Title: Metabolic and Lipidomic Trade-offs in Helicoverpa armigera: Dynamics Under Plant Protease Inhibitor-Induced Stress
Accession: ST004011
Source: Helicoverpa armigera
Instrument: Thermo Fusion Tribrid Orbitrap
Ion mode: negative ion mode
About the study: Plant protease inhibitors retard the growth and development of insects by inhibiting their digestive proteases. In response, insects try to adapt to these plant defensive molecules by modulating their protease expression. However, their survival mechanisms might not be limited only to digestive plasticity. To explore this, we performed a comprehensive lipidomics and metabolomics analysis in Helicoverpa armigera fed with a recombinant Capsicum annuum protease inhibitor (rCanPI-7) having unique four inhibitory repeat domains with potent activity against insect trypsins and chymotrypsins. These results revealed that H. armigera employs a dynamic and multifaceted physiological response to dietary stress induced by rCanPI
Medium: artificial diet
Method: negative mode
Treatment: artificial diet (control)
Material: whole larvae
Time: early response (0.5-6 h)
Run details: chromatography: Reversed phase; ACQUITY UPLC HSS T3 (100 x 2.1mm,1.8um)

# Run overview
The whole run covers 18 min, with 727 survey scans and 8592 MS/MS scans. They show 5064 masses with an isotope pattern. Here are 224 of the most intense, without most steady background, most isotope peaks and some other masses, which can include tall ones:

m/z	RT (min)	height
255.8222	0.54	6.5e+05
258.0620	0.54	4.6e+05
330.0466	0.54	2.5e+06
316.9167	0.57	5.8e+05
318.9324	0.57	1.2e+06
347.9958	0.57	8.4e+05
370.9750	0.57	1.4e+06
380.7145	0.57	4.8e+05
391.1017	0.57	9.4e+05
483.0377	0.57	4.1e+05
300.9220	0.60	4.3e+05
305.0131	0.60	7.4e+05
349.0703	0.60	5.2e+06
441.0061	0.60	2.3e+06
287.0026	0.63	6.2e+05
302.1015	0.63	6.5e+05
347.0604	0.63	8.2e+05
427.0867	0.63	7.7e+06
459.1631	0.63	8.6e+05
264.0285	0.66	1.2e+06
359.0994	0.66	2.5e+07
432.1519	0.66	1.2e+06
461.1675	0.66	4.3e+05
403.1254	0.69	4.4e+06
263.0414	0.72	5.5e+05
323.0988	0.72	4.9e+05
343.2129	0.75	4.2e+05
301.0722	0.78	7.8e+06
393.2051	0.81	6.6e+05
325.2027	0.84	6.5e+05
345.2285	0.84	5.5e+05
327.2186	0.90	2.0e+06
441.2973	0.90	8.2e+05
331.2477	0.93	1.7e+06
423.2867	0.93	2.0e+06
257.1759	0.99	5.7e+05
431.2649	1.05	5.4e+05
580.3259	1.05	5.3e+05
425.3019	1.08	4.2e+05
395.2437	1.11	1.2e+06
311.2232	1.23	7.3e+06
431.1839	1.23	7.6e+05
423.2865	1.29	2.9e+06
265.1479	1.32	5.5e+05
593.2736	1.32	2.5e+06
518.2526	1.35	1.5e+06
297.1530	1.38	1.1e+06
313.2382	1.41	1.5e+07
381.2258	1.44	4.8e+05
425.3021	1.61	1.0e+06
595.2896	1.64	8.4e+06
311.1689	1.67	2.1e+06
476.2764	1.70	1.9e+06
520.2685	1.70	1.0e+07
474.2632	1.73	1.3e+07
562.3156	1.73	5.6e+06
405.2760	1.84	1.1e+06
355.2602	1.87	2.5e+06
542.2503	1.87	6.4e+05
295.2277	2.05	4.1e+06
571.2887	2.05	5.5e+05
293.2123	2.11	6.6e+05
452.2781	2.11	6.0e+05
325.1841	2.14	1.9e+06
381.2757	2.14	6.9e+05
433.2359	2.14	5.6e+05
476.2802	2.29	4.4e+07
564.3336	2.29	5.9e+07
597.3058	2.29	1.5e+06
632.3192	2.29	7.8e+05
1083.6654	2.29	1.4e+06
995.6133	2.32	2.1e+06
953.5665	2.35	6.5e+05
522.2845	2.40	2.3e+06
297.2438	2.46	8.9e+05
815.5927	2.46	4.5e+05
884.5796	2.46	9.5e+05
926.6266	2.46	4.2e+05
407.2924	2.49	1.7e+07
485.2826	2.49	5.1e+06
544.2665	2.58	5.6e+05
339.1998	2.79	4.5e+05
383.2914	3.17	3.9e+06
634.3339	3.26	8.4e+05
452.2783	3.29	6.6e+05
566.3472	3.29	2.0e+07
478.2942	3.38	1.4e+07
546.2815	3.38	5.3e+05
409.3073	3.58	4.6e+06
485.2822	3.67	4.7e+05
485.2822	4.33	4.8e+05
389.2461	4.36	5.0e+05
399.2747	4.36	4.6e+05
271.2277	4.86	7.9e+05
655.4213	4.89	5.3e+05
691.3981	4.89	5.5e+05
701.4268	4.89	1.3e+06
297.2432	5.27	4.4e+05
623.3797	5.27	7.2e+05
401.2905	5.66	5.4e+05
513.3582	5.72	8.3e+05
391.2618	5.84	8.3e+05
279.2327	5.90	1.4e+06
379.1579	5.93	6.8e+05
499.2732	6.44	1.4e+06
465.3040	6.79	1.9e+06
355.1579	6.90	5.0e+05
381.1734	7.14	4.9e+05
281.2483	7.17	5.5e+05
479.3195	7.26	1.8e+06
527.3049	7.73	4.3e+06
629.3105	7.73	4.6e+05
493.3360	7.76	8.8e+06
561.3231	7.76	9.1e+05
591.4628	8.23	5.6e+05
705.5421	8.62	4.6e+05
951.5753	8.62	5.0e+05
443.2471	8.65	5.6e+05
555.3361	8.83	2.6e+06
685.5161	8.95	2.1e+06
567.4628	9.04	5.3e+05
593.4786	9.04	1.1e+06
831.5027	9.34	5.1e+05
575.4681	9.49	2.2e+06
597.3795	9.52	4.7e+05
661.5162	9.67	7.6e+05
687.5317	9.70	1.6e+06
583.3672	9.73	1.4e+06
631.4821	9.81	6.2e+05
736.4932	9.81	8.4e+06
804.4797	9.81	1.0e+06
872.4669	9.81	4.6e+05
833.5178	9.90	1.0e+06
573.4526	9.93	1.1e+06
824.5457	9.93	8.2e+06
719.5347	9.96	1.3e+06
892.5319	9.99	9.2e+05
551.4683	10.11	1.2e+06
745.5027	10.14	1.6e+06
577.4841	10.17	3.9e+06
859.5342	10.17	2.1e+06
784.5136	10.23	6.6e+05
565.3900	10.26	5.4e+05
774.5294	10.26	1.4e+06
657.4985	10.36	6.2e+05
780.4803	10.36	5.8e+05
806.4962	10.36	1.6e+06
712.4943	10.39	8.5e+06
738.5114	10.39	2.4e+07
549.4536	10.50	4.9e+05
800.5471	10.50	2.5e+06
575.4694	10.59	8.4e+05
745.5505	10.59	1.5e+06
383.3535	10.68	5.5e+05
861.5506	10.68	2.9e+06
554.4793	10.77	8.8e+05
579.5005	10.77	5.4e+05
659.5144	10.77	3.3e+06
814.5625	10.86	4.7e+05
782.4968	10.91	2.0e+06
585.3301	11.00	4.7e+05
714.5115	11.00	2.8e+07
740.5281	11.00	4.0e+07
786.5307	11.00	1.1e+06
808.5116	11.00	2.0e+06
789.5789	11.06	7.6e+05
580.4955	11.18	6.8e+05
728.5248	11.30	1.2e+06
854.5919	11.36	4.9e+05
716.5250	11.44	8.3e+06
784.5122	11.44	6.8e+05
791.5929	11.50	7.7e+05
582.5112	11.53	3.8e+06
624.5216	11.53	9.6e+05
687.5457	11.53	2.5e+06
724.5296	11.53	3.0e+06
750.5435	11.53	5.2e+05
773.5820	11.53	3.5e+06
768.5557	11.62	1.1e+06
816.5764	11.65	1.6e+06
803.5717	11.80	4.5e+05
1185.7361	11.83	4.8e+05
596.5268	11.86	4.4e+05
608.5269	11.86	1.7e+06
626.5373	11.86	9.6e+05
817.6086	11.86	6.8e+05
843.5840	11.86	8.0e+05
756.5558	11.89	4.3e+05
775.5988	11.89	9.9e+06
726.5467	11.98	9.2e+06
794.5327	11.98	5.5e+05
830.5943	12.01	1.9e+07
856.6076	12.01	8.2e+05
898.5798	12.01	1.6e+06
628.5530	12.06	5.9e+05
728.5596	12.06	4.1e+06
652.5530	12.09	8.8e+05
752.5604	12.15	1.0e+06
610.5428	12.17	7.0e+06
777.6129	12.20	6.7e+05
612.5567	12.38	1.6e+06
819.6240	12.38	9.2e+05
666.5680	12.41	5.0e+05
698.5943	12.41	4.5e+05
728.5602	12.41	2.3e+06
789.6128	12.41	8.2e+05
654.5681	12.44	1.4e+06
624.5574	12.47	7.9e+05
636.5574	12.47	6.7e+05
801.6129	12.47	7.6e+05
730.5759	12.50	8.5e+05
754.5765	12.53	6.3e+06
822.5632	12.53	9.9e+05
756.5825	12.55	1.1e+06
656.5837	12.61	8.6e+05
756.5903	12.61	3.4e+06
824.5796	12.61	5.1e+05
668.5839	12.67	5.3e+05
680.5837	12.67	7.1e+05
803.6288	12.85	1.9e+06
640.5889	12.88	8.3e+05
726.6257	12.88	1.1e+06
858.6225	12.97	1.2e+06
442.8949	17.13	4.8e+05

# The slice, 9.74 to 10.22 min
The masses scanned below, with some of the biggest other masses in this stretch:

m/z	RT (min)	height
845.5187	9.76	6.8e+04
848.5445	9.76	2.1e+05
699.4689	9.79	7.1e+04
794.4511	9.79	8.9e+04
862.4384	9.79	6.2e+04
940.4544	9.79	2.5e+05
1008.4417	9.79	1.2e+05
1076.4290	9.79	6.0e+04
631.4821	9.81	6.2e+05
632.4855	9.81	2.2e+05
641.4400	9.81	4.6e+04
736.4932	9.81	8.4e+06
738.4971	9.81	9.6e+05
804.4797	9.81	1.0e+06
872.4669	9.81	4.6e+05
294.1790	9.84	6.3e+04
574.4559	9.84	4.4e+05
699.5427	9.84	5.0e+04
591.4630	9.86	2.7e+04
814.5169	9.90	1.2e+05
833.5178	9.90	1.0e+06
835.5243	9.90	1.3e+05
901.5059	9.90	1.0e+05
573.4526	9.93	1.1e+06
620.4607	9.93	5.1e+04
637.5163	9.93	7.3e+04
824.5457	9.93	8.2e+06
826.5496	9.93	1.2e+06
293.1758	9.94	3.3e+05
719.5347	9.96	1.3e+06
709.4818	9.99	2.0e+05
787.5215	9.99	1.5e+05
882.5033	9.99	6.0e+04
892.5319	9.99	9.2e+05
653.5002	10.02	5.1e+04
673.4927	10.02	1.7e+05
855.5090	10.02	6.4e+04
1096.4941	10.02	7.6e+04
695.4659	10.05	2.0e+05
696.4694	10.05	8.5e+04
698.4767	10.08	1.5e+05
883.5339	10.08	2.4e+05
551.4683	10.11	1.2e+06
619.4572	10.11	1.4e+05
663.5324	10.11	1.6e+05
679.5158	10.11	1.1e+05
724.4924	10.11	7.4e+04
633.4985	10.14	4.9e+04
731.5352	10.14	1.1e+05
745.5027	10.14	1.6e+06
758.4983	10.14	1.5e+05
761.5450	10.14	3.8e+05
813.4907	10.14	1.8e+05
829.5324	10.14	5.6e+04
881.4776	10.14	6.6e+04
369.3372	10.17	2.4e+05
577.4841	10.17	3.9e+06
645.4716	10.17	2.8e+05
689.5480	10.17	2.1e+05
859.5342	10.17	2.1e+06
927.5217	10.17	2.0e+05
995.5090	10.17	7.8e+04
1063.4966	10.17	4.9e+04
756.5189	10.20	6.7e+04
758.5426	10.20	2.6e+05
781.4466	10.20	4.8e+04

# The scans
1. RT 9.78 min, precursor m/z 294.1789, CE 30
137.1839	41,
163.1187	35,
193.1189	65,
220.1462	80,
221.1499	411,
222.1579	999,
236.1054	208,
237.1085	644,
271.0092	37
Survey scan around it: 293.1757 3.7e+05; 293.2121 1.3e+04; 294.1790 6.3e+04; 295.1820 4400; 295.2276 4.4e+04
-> Ion formula C17H25O4-; adduct and structure open. The selected precursor is its M+1 isotope peak.

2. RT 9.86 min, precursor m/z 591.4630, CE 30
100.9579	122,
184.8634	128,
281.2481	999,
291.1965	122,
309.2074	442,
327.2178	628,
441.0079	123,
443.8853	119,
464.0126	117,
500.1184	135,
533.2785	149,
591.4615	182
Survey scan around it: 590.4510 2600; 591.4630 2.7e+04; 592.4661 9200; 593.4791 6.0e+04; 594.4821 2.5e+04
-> Ion formula C36H63O6-; adduct and structure open. Confidence 0.99.
Peak assignments:
- 591.4615 = C36H63O6- precursor
- 327.2178 = C18H31O5-
- 309.2074 = C18H29O4-
- 291.1965 = C18H27O3-
- 281.2481 = C18H33O2-

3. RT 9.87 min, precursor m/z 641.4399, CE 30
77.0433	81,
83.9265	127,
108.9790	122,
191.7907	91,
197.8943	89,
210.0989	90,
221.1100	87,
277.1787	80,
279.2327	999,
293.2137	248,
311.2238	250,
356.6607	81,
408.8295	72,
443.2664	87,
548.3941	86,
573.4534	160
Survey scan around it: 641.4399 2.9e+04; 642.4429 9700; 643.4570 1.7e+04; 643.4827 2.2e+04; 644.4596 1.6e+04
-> Tentative composition C37H62NaO7-. Another ion of the same compound would help confirm this. Confidence 0.56.
Peak assignments:
- 573.4534 = C36H61O5- (loss of CHNaO2)
- 311.2238 = C18H31O4-
- 279.2327 = C18H31O2-
- 277.1787 = C15H26NaO3-

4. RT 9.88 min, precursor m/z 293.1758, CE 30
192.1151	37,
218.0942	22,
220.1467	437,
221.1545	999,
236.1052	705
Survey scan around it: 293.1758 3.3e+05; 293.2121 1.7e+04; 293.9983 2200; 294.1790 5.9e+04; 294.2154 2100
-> The ion is best explained as C17H25O4-.
Peak assignments:
- 236.1052 = C13H16O4-•
- 221.1545 = C14H21O2- (loss of C3H4O2)
- 220.1467 = C14H20O2-•

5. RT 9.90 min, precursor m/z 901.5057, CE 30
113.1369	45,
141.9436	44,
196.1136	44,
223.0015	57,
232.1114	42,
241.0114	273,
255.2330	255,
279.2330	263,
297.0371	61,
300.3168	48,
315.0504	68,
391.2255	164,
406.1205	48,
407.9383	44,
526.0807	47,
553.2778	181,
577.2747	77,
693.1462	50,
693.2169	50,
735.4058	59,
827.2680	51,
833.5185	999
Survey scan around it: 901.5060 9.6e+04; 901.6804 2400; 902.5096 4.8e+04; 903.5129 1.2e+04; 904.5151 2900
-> [M-H+HCOONa]- of PI 34:2, C43H79O13P. Another ion of the same compound would help confirm this. Confidence 0.93.
Peak assignments:
- 577.2747 = C25H47NaO11P-
- 315.0504 = C16H11O7-
- 279.2330 = C18H31O2-
- 255.2330 = C16H31O2-

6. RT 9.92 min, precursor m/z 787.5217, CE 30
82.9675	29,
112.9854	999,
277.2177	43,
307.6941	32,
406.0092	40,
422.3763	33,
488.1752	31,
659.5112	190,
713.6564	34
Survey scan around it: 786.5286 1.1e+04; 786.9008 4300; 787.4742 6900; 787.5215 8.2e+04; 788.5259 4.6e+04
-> Ion formula C39H77N2NaO10P-; adduct and structure open. Another ion of the same compound would help confirm this. Confidence 0.97.
Peak assignments:
- 277.2177 = C18H29O2-
- 112.9854 = C2H2NaO4-

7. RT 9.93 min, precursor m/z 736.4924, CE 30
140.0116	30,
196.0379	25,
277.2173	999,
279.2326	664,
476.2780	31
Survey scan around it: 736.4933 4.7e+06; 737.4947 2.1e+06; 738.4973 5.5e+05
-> The fragments point to phosphatidylethanolamine: PE 18:2_18:3, C41H72NO8P, [M-H]-.
Peak assignments:
- 279.2326 = C18H31O2-
- 277.2173 = C18H29O2-

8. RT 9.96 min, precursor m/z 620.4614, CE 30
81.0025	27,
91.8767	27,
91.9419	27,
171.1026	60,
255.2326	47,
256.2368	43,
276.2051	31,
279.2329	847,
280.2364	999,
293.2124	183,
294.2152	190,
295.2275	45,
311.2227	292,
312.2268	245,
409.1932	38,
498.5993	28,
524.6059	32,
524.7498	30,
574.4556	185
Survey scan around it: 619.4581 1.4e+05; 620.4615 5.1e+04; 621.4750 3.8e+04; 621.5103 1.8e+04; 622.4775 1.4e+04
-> Mass differences fit CH2O2 to 574.4556.

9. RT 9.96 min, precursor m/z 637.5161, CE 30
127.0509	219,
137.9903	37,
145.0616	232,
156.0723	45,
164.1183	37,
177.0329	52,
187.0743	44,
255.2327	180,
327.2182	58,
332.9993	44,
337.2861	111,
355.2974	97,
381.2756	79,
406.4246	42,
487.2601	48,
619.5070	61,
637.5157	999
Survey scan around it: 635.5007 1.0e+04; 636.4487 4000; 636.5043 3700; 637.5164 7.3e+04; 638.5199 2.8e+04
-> Ion C37H69N2O6-, likely [M-H]- of C37H70N2O6; structure open. Confidence 0.95. Likely class: Carboxylic acids and derivatives.
Structure candidates for C37H70N2O6 [M-H]-, most likely first:
- 0.09 CCCCCCCCCCCCCCCC(=O)OCCCCCCCCCCCCCCCC(=O)NC(CCC(N)=O)C(=O)O (in silico)
- 0.09 CCCCCCCCCCCCCCCC(=O)OC(CCCCCCCC)CCCCCCC(=O)NC(CCC(N)=O)C(=O)O (in silico)
- 0.03 CCCCCCCCCCCCCCCC(=O)OC(CCCCCCCCCCCCC)CC(=O)NC(CCC(N)=O)C(=O)O (in silico)
- 0.79 something else
Peak assignments:
- 637.5157 = C37H69N2O6- precursor
- 619.5070 = C37H67N2O5- (loss of H2O)
- 381.2756 = C21H37N2O4-
- 355.2974 = C20H39N2O3-
- 337.2861 = C20H37N2O2-
- 327.2182 = C18H31O5-
- 255.2327 = C16H31O2-
- 145.0616 = C5H9N2O3-
- 127.0509 = C5H7N2O2-

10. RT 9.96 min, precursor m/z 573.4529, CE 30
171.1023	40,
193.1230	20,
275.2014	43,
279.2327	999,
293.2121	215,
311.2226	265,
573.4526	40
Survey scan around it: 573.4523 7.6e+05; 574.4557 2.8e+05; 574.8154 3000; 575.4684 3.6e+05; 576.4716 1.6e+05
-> Ion formula C36H61O5-; adduct and structure open. Confidence 1.00.
Peak assignments:
- 573.4526 = C36H61O5- precursor
- 311.2226 = C18H31O4-
- 293.2121 = C18H29O3-
- 279.2327 = C18H31O2-
- 275.2014 = C18H27O2-
- 171.1023 = C9H15O3-

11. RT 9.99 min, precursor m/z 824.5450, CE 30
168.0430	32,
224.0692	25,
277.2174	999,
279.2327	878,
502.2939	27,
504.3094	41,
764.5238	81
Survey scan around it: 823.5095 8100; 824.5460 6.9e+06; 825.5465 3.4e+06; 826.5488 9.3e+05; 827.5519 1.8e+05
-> [M+HCOO]- of PC 18:2_18:3, C44H78NO8P (rule-based lipid annotation).
Peak assignments:
- 764.5238 = C43H75NO8P- (loss of C2H4O2)
- 504.3094 = C25H47NO7P-
- 279.2327 = C18H31O2-
- 277.2174 = C18H29O2-

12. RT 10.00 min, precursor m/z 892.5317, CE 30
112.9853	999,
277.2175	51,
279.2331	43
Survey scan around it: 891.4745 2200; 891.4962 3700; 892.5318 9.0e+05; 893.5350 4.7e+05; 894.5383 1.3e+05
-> Comes out with scan 11, and the two masses fit one molecule, C44H78NO8P, as [M+HCOO]- there and [M+HCOO+HCOONa]- here. That would make the ion C46H80NNaO12P-.
Peak assignments:
- 279.2331 = C18H31O2-
- 277.2175 = C18H29O2-
- 112.9853 = C2H2NaO4-

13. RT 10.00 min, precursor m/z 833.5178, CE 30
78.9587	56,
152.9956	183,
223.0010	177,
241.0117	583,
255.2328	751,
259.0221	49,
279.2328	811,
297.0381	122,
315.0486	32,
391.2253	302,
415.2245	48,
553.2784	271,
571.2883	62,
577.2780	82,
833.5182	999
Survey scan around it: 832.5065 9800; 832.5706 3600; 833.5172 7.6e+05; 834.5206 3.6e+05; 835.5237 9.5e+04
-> Appears at about the same time as scan 5, and the two masses fit one molecule, C43H79O13P, as [M-H+HCOONa]- there and [M-H]- here. Level 3: PI 16:0_18:2 | C43H79O13P | [M-H]-.
Peak assignments:
- 833.5182 = C43H78O13P- precursor
- 577.2780 = C27H46O11P-
- 571.2883 = C25H48O12P-
- 553.2784 = C25H46O11P-
- 415.2245 = C21H36O6P-
- 391.2253 = C19H36O6P-
- 297.0381 = C9H14O9P-
- 279.2328 = C18H31O2-
- 259.0221 = C6H12O9P-
- 255.2328 = C16H31O2-
- 241.0117 = C6H10O8P-
- 223.0010 = C6H8O7P-
- 152.9956 = C3H6O5P-
- 78.9587 = O3P-

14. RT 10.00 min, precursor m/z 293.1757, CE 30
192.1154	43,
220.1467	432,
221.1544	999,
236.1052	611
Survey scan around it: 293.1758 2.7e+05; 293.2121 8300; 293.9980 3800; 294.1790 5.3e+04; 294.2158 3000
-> Precursor ion composition C17H25O4-; no structure assigned.
Peak assignments:
- 236.1052 = C13H16O4-•
- 221.1544 = C14H21O2- (loss of C3H4O2)
- 220.1467 = C14H20O2-•

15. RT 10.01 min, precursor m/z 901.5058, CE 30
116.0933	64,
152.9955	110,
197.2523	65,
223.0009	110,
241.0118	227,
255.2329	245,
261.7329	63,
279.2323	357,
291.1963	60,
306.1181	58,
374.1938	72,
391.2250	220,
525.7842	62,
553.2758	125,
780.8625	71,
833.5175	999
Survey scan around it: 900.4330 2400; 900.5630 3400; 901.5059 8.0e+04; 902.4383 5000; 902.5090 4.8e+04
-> Ion formula C44H79NaO15P-; adduct and structure open. Another ion of the same compound would help confirm this. Confidence 0.98.
Peak assignments:
- 291.1963 = C18H27O3-
- 279.2323 = C18H31O2-
- 255.2329 = C16H31O2-

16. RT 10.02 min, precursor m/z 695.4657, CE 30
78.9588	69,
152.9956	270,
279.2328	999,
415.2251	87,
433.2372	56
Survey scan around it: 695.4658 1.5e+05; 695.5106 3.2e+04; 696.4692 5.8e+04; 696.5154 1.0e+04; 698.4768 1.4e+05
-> phosphatidic acid; PA 18:2_18:2; C39H69O8P; [M-H]-.
Peak assignments:
- 433.2372 = C21H38O7P-
- 415.2251 = C21H36O6P-
- 279.2328 = C18H31O2-
- 152.9956 = C3H6O5P-
- 78.9588 = O3P-

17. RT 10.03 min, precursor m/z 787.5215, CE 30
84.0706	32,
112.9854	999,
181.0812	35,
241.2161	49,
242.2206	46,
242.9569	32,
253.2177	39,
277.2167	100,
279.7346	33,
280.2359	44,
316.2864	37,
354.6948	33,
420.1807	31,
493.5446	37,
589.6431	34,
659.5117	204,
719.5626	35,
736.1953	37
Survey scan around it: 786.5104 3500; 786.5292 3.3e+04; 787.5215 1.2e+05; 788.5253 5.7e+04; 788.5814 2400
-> Ion formula C39H77N2NaO10P-; adduct and structure open. Another ion of the same compound would help confirm this. Confidence 0.97.
Peak assignments:
- 277.2167 = C18H29O2-
- 241.2161 = C15H29O2-
- 112.9854 = C2H2NaO4-

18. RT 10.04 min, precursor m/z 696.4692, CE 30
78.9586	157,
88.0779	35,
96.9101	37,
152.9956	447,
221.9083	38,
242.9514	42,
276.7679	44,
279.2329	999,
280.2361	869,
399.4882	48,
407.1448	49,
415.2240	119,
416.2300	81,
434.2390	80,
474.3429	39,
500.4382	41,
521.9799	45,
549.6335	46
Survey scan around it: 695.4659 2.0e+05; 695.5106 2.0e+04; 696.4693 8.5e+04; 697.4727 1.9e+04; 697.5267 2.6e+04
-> Likely the lipid PA 36:4 (C39H69O8P, [M-H]-). The selected precursor is its M+1 isotope peak. Confidence 0.89.

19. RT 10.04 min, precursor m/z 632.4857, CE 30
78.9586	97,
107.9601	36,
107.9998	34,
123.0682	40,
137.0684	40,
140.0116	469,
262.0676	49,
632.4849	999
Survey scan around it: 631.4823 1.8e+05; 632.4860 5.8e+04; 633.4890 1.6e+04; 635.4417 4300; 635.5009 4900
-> Likely the lipid PE-Cer 32:1;O2 (C34H69N2O6P, [M-H]-). The selected precursor is its M+1 isotope peak. Confidence 0.75.

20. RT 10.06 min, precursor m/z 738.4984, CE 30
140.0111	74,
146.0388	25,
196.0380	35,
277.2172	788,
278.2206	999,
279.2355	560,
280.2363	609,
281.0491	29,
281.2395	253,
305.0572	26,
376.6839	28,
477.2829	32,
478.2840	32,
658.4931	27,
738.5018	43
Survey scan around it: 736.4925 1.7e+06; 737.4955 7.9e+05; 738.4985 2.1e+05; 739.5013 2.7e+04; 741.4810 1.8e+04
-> Ion formula C41H71NO8P-; adduct and structure open. The selected precursor is its M+2 isotope peak.

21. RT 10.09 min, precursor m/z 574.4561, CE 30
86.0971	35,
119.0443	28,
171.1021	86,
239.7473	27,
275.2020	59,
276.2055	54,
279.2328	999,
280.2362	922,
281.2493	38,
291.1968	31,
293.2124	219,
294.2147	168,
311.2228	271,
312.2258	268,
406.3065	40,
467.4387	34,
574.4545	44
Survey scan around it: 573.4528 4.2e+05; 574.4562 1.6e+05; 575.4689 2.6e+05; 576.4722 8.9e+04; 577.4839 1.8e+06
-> Ion formula C36H61O5-; adduct and structure open. Confidence 0.97. Likely class: Fatty Acyls. The selected precursor is its M+1 isotope peak.

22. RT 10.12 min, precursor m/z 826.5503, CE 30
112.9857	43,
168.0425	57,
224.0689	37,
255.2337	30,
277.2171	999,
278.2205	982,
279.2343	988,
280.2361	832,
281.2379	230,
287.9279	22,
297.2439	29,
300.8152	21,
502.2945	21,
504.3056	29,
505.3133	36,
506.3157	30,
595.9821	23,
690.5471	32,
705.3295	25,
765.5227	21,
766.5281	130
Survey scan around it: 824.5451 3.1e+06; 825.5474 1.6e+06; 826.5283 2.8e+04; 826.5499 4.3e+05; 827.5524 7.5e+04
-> Ion formula C45H79NO10P-; adduct and structure open. The selected precursor is its M+2 isotope peak.

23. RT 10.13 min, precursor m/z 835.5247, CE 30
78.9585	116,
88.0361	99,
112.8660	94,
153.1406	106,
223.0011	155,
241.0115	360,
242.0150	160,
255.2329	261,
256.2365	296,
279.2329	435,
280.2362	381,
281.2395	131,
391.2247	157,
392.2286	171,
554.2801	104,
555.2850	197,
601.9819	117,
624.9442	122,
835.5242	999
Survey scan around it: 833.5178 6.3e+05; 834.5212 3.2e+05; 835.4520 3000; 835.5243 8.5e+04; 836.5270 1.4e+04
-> Ion formula C43H78O13P-; adduct and structure open. The selected precursor is its M+2 isotope peak.

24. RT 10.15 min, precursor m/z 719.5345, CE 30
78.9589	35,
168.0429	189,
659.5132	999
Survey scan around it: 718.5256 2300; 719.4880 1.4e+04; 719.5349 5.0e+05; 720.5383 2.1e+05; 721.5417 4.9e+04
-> Likely the lipid SM 32:1;O2 (C37H75N2O6P, [M+HCOO]-). Confidence 0.87.
Peak assignments:
- 659.5132 = C36H72N2O6P- (loss of C2H4O2)
- 168.0429 = C4H11NO4P-

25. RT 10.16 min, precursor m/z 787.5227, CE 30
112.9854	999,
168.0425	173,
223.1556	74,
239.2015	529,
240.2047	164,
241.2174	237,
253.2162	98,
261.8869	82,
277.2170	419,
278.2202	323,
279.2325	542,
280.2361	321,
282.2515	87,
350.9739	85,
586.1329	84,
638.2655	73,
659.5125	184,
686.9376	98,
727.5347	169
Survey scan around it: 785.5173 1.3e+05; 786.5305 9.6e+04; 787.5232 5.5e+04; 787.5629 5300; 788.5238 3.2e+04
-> Elutes with scan 24, and together they fit one molecule, C37H75N2O6P, as [M+HCOO]- there and [M+HCOO+HCOONa]- here. The ion is then C39H77N2NaO10P-.
Peak assignments:
- 279.2325 = C18H31O2-
- 277.2170 = C18H29O2-
- 253.2162 = C16H29O2-
- 241.2174 = C15H29O2-
- 239.2015 = C15H27O2-
- 223.1556 = C10H23O5-
- 112.9854 = C2H2NaO4-

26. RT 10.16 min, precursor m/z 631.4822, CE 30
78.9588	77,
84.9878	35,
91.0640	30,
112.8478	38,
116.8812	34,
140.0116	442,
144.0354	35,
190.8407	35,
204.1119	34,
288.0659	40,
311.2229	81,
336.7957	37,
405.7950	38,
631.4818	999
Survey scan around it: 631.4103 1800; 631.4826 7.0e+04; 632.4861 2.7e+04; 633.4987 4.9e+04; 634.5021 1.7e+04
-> Ion C34H68N2O6P-, likely [M-H]- of C34H69N2O6P; structure open. Confidence 0.94. Likely class: Organic phosphoric acids and derivatives.
Peak assignments:
- 631.4818 = C34H68N2O6P- precursor
- 140.0116 = C2H7NO4P-
- 78.9588 = O3P-

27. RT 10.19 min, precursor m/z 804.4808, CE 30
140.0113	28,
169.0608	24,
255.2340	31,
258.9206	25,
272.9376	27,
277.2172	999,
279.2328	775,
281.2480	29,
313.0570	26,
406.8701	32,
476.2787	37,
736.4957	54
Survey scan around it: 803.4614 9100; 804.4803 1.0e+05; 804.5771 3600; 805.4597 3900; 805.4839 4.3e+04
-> This mass peaks at the same time as that of scan 7, and the two masses fit one molecule, C41H72NO8P, as [M-H]- there and [M-H+HCOONa]- here. Likely the lipid PE 36:5 (C41H72NO8P, [M-H+HCOONa]-). Another ion of the same compound would help confirm this. Confidence 0.88.
Peak assignments:
- 279.2328 = C18H31O2-
- 277.2172 = C18H29O2-

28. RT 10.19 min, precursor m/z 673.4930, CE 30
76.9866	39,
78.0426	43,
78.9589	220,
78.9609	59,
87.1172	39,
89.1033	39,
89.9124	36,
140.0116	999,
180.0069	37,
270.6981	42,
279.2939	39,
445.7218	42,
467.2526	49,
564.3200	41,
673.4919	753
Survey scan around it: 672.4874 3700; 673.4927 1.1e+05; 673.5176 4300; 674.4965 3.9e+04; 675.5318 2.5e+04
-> A weak lead: PE-Cer 34:2;O3, C36H71N2O7P, [M-H]-. Confidence 0.70.
Peak assignments:
- 673.4919 = C36H70N2O7P- precursor
- 140.0116 = C2H7NO4P-
- 78.9589 = O3P-

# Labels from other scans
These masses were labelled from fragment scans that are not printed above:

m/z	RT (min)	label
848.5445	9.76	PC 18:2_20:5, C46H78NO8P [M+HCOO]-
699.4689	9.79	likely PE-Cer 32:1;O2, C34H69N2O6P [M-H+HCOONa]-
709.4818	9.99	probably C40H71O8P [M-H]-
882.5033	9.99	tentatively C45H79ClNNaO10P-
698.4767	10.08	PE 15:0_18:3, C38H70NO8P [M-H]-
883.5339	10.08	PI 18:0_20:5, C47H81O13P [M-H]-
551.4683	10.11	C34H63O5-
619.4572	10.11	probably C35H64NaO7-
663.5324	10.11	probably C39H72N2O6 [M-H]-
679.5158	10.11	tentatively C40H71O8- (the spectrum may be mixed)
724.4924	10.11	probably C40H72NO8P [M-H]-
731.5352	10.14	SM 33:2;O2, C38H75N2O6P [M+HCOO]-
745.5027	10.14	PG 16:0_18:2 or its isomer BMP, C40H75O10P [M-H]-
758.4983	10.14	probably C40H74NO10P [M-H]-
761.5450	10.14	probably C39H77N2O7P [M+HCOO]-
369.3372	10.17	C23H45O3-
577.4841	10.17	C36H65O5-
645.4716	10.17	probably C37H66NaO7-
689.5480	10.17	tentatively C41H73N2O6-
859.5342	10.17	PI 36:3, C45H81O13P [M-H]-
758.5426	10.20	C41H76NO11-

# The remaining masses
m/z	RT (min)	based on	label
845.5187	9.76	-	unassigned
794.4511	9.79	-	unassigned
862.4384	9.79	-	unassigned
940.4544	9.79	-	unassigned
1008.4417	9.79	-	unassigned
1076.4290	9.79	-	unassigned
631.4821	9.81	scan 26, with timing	probably [M-H]- of the molecule that gives 699.4689 (likely PE-Cer 32:1;O2)
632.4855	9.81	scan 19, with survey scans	probably an isotope peak of 631.4821
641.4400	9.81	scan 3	tentatively C37H62NaO7-
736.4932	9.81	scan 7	PE 18:2_18:3, C41H72NO8P [M-H]-
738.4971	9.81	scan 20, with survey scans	probably an isotope peak of 736.4932
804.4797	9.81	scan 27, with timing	probably [M-H+HCOONa]- of the molecule that gives 736.4932 (PE 18:2_18:3)
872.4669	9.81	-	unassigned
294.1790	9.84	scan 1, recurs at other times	perhaps an isotope peak of C17H25O4- (perhaps background, or a peak's tail)
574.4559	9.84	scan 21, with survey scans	probably an isotope peak of 573.4526
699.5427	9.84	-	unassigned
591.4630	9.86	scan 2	C36H63O6-
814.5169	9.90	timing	probably [M+Cl]- of the molecule that gives 824.5457 (PC 18:2_18:3)
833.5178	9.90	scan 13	PI 16:0_18:2, C43H79O13P [M-H]-
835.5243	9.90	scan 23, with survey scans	probably an isotope peak of 833.5178
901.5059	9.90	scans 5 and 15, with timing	probably [M-H+HCOONa]- of the molecule that gives 833.5178 (PI 16:0_18:2)
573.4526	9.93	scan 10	C36H61O5-
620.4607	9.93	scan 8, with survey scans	probably an isotope peak of 619.4572
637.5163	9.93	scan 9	probably C37H70N2O6 [M-H]-
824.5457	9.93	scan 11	PC 18:2_18:3, C44H78NO8P [M+HCOO]-
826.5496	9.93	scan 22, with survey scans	probably an isotope peak of 824.5457
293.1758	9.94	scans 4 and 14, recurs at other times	C17H25O4- (perhaps background, or a peak's tail)
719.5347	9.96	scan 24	likely SM 32:1;O2, C37H75N2O6P [M+HCOO]-
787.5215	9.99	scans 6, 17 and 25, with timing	probably [M+HCOO+HCOONa]- of the molecule that gives 719.5347 (likely SM 32:1;O2)
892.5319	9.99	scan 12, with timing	probably [M+HCOO+HCOONa]- of the molecule that gives 824.5457 (PC 18:2_18:3)
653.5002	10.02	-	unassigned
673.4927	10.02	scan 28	tentatively PE-Cer 34:2;O3, C36H71N2O7P [M-H]-
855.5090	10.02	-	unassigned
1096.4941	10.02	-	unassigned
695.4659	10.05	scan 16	PA 18:2_18:2, C39H69O8P [M-H]-
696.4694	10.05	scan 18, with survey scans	probably an isotope peak of 695.4659
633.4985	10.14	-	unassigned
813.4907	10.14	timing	probably [M-H+HCOONa]- of the molecule that gives 745.5027 (PG 16:0_18:2 or its isomer BMP)
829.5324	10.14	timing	probably [M+HCOO+HCOONa]- of the molecule that gives 761.5450 (C39H77N2O7P)
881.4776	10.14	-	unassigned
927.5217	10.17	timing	probably [M-H+HCOONa]- of the molecule that gives 859.5342 (PI 36:3)
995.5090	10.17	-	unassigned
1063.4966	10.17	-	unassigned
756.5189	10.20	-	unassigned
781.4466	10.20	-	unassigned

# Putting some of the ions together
- At 9.79 min, 2 masses probably come from one molecule, likely PE-Cer 32:1;O2 (C34H69N2O6P): 699.4689 [M-H+HCOONa]- and 631.4821 [M-H]-.
- At 9.81 min, 2 masses probably come from one molecule, PE 18:2_18:3 (C41H72NO8P): 736.4932 [M-H]- and 804.4797 [M-H+HCOONa]-.
- At 9.90 min, 2 masses probably come from one molecule, PI 16:0_18:2 (C43H79O13P): 833.5178 [M-H]- and 901.5059 [M-H+HCOONa]-.
- At 9.93 min, 3 masses probably come from one molecule, PC 18:2_18:3 (C44H78NO8P): 824.5457 [M+HCOO]-, 814.5169 [M+Cl]- and 892.5319 [M+HCOO+HCOONa]-.
- At 9.96 min, 2 masses probably come from one molecule, likely SM 32:1;O2 (C37H75N2O6P): 719.5347 [M+HCOO]- and 787.5215 [M+HCOO+HCOONa]-.
- At 10.14 min, 2 masses probably come from one molecule, PG 16:0_18:2 or its isomer BMP (C40H75O10P): 745.5027 [M-H]- and 813.4907 [M-H+HCOONa]-.
- At 10.14 min, 2 masses probably come from one molecule, C39H77N2O7P: 761.5450 [M+HCOO]- and 829.5324 [M+HCOO+HCOONa]-.
- At 10.17 min, 2 masses probably come from one molecule, PI 36:3 (C45H81O13P): 859.5342 [M-H]- and 927.5217 [M-H+HCOONa]-.